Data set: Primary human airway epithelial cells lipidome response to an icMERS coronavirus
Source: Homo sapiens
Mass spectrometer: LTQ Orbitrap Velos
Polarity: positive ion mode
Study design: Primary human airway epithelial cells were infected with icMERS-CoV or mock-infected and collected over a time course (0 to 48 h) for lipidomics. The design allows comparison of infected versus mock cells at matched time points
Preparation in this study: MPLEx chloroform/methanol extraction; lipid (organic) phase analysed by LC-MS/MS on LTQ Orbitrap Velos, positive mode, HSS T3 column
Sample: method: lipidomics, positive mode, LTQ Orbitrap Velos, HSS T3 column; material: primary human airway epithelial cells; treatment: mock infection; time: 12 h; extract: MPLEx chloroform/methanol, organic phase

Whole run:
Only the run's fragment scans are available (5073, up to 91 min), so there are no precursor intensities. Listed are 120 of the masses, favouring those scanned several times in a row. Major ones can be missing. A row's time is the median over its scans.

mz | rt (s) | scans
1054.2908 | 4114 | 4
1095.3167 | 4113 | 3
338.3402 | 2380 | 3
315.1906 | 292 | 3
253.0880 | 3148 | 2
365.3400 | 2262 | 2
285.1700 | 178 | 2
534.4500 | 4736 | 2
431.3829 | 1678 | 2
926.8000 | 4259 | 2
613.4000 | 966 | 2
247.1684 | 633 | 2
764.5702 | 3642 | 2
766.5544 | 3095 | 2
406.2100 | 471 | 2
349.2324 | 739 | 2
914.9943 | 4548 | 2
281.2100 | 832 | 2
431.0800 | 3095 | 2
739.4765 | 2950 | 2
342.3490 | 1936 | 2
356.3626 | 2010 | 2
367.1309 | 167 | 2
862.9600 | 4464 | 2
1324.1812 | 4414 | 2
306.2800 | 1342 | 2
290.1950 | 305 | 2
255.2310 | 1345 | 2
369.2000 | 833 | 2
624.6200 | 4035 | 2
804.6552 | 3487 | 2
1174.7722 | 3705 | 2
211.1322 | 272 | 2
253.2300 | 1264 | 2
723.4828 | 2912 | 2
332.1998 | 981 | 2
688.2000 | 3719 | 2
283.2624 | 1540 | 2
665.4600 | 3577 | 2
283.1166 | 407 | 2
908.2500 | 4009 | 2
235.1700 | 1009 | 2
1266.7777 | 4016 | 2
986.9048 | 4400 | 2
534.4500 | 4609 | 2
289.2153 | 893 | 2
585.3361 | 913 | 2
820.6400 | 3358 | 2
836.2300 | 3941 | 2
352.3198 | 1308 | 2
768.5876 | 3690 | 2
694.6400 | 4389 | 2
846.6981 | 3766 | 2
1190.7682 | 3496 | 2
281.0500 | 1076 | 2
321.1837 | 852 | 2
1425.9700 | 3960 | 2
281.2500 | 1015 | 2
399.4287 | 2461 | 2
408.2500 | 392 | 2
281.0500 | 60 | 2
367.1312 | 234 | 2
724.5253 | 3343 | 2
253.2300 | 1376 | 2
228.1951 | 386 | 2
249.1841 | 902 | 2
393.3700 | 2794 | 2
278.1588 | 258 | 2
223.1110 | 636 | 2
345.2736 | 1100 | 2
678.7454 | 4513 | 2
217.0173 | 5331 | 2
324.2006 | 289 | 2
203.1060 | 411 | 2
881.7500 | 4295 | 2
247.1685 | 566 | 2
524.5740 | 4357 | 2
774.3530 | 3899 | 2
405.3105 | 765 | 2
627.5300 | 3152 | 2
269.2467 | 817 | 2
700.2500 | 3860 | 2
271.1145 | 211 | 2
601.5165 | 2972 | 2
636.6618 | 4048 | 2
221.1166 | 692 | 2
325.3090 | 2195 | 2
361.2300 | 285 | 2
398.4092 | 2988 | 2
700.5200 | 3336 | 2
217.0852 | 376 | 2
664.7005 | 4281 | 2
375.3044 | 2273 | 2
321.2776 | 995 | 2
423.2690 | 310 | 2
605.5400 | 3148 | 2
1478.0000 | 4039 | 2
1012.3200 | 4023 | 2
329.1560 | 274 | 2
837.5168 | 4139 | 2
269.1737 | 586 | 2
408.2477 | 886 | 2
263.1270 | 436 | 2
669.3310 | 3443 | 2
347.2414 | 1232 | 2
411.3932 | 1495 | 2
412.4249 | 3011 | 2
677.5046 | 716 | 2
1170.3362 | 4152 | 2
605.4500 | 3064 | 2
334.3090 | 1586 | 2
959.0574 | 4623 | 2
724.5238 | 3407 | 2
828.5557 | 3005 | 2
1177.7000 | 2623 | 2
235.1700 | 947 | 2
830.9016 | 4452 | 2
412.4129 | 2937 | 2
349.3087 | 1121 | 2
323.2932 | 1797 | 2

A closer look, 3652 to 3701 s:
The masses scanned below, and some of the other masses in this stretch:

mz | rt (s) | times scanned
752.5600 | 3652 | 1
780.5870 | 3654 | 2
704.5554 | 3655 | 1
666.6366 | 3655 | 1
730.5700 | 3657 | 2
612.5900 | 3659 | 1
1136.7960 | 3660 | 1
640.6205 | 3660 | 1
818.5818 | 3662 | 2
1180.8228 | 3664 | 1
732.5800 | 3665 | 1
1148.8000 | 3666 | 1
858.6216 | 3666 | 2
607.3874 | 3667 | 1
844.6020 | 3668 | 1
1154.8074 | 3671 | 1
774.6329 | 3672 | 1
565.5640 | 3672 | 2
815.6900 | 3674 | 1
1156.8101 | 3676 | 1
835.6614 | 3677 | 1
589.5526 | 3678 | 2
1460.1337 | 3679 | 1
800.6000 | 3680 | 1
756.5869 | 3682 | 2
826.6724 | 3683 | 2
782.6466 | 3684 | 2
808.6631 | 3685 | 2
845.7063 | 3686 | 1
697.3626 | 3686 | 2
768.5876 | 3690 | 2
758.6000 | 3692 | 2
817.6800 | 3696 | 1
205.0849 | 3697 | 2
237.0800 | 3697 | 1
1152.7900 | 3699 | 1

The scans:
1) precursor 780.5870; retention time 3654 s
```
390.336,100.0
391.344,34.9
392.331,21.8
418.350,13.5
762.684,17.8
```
Best ion formula, uncertain: C45H83NO7P+. Class: Glycerophospholipids.
Peak formulas, by exact mass:
390.336: C25H44NO2+
391.344: C25H45NO2+•
392.331: C28H42N+

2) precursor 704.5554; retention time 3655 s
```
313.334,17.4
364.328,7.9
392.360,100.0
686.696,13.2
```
Best ion formula, uncertain: C39H79NO7P+. A better scan would help confirm this.

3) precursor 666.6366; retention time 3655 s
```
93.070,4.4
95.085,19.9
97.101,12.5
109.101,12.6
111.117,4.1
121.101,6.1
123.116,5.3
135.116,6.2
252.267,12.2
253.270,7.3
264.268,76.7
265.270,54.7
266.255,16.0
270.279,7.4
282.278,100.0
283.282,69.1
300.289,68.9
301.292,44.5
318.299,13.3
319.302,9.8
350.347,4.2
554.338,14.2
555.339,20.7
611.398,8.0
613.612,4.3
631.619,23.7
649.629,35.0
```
Likely the lipid Cer 42:1;O3 (C42H83NO4, [M+H]+).
Peak formulas, by exact mass:
93.070: C7H9+
95.085: C7H11+
97.101: C7H13+
109.101: C8H13+
111.117: C8H15+
121.101: C9H13+
123.116: C9H15+
135.116: C10H15+
252.267: C17H34N+
264.268: C18H34N+
270.279: C17H36NO+
282.278: C18H36NO+
300.289: C18H38NO2+
318.299: C18H40NO3+
613.612: C39H81O4+ (C3H3N lost)

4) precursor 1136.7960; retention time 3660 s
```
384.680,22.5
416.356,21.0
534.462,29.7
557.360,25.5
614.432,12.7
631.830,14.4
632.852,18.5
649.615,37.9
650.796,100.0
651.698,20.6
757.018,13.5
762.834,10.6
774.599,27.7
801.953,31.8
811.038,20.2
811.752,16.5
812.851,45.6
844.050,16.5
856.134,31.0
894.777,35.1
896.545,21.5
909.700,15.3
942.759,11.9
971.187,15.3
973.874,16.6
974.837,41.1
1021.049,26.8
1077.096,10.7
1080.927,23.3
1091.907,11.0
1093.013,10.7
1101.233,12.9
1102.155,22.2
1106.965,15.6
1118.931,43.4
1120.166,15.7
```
Best ion formula, uncertain: C60H114NO18+. This ion alone may not settle the call.

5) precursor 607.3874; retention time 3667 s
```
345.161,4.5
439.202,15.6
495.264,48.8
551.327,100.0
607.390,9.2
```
Ion C38H56O4P+, likely [M+H]+ of C38H55O4P; structure open.
Peak formulas, by exact mass:
345.161: C20H26O3P+
439.202: C26H32O4P+
495.264: C30H40O4P+
551.327: C34H48O4P+ (C4H8 lost)
607.390: C38H56O4P+ (precursor)
Ranked candidates for C38H55O4P [M+H]+:
0.16 CC(C)(C)c1ccc(OP(=O)(Oc2ccc(C(C)(C)C)cc2C(C)(C)C)Oc2ccc(C(C)(C)C)cc2C(C)(C)C)cc1 (in silico)
0.04 (2-tert-butylphenyl) bis(2,4-ditert-butylphenyl) phosphate, CC(C)(C)c1ccc(OP(=O)(Oc2ccccc2C(C)(C)C)Oc2ccc(C(C)(C)C)cc2C(C)(C)C)c(C(C)(C)C)c1
0.80 other

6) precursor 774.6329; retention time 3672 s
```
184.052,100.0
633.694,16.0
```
Likely the lipid PC O-36:1 (C44H88NO7P, [M+H]+).

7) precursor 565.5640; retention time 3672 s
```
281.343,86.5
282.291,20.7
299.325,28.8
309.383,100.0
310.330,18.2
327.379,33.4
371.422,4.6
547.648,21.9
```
Composition C36H73N2O2+; not identified further. A better scan would help confirm this. Much of the strong signal is not assigned to this ion.

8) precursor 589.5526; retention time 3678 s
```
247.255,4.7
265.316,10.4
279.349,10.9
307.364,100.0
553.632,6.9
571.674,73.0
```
Composition C39H73O3+; not identified further. A better scan would help confirm this. Much of the strong signal is not assigned to this ion.

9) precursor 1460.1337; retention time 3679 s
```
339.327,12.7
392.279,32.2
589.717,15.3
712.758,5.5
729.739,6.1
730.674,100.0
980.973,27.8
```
Best ion formula, uncertain: C82H161N2O14P2+. This ion alone may not settle the call. Much of the strong signal is not assigned to this ion.

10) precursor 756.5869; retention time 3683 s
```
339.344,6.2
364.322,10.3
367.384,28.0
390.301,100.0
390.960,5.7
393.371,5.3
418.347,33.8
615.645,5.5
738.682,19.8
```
Composition C43H83NO7P+; not identified further. Class: Glycerophospholipids. A better scan would help confirm this.
Peak formulas, by exact mass:
364.322: C23H42NO2+
390.301: C24H40NO3+
393.371: C26H49O2+

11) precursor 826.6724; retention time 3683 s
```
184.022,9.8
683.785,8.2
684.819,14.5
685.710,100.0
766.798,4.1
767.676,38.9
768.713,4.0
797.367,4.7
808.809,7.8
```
Best ion formula, uncertain: C48H92NO9+. This ion alone may not settle the call.
Peak formulas, by exact mass:
767.676: C47H91O7+ (CHNO2 lost)

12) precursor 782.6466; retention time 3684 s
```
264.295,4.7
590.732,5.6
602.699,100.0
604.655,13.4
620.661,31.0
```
Composition C46H88NO8+; not identified further. A better scan would help confirm this. Much of the strong signal is not assigned to this ion.

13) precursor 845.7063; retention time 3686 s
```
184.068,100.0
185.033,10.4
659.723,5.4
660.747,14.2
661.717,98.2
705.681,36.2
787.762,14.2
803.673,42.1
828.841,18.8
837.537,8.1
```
Best ion formula, uncertain: C48H98N2O7P+. Class: Glycerophospholipids.
Peak formulas, by exact mass:
661.717: C46H93O+
705.681: C45H89N2O3+

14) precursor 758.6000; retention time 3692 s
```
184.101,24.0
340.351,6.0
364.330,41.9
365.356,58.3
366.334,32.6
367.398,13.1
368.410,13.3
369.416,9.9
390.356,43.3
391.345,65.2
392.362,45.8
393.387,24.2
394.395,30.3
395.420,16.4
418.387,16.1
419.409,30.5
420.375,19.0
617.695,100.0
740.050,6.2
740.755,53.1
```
Best ion formula, uncertain: C43H85NO7P+. A better scan would help confirm this.

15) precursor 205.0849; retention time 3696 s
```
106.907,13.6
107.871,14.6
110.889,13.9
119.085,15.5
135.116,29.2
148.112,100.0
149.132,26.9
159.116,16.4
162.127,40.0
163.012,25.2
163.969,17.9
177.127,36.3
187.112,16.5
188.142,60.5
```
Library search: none. No confident formula. Losses from the precursor: C3H2O3 to 119.085. By mass alone: 119.085 C9H11+.

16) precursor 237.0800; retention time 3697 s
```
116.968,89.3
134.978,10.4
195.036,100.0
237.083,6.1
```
Likely inorganic or metal-containing ion.

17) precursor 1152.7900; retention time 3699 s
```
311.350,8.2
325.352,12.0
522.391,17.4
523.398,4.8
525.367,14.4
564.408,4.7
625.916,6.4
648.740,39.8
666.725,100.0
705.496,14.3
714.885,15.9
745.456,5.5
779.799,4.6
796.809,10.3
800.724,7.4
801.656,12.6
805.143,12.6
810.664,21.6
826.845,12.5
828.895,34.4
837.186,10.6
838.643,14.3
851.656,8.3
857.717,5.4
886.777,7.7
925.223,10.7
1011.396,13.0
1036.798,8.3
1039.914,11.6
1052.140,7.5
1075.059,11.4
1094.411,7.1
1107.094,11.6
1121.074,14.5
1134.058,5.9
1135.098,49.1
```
Best ion formula, uncertain: C60H114NO19+. This ion alone may not settle the call.

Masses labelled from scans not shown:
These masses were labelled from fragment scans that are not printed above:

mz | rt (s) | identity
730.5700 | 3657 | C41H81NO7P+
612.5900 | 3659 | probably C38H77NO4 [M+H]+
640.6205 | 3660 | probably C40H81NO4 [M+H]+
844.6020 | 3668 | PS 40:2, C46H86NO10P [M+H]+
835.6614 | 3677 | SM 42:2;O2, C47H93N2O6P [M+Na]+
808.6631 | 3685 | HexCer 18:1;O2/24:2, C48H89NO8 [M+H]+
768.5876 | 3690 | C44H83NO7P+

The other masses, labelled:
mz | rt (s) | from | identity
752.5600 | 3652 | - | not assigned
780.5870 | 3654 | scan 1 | tentatively C45H83NO7P+
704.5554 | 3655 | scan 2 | tentatively C39H79NO7P+
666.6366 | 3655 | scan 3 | likely Cer 42:1;O3, C42H83NO4 [M+H]+
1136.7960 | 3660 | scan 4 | tentatively C60H114NO18+
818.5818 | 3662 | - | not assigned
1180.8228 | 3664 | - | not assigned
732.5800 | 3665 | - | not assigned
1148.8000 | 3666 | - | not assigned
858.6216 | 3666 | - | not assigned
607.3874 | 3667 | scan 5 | probably C38H55O4P [M+H]+
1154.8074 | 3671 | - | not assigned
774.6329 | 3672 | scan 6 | likely PC O-36:1, C44H88NO7P [M+H]+
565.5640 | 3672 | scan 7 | probably C36H73N2O2+ (the spectrum may be mixed)
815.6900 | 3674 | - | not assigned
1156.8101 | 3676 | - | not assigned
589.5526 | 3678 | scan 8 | probably C39H73O3+ (the spectrum may be mixed)
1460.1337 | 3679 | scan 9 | tentatively C82H161N2O14P2+ (the spectrum may be mixed)
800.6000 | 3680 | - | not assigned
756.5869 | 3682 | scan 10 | probably C43H83NO7P+
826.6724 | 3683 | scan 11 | tentatively C48H92NO9+
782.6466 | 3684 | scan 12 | probably C46H88NO8+ (the spectrum may be mixed)
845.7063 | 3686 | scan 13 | tentatively C48H98N2O7P+
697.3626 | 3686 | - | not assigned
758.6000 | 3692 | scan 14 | tentatively C43H85NO7P+
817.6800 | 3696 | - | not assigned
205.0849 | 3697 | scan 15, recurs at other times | not assigned (perhaps background, or a peak's tail)
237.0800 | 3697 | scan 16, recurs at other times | probably an inorganic or metal-containing ion (perhaps background, or a peak's tail)
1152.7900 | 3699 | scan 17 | tentatively C60H114NO19+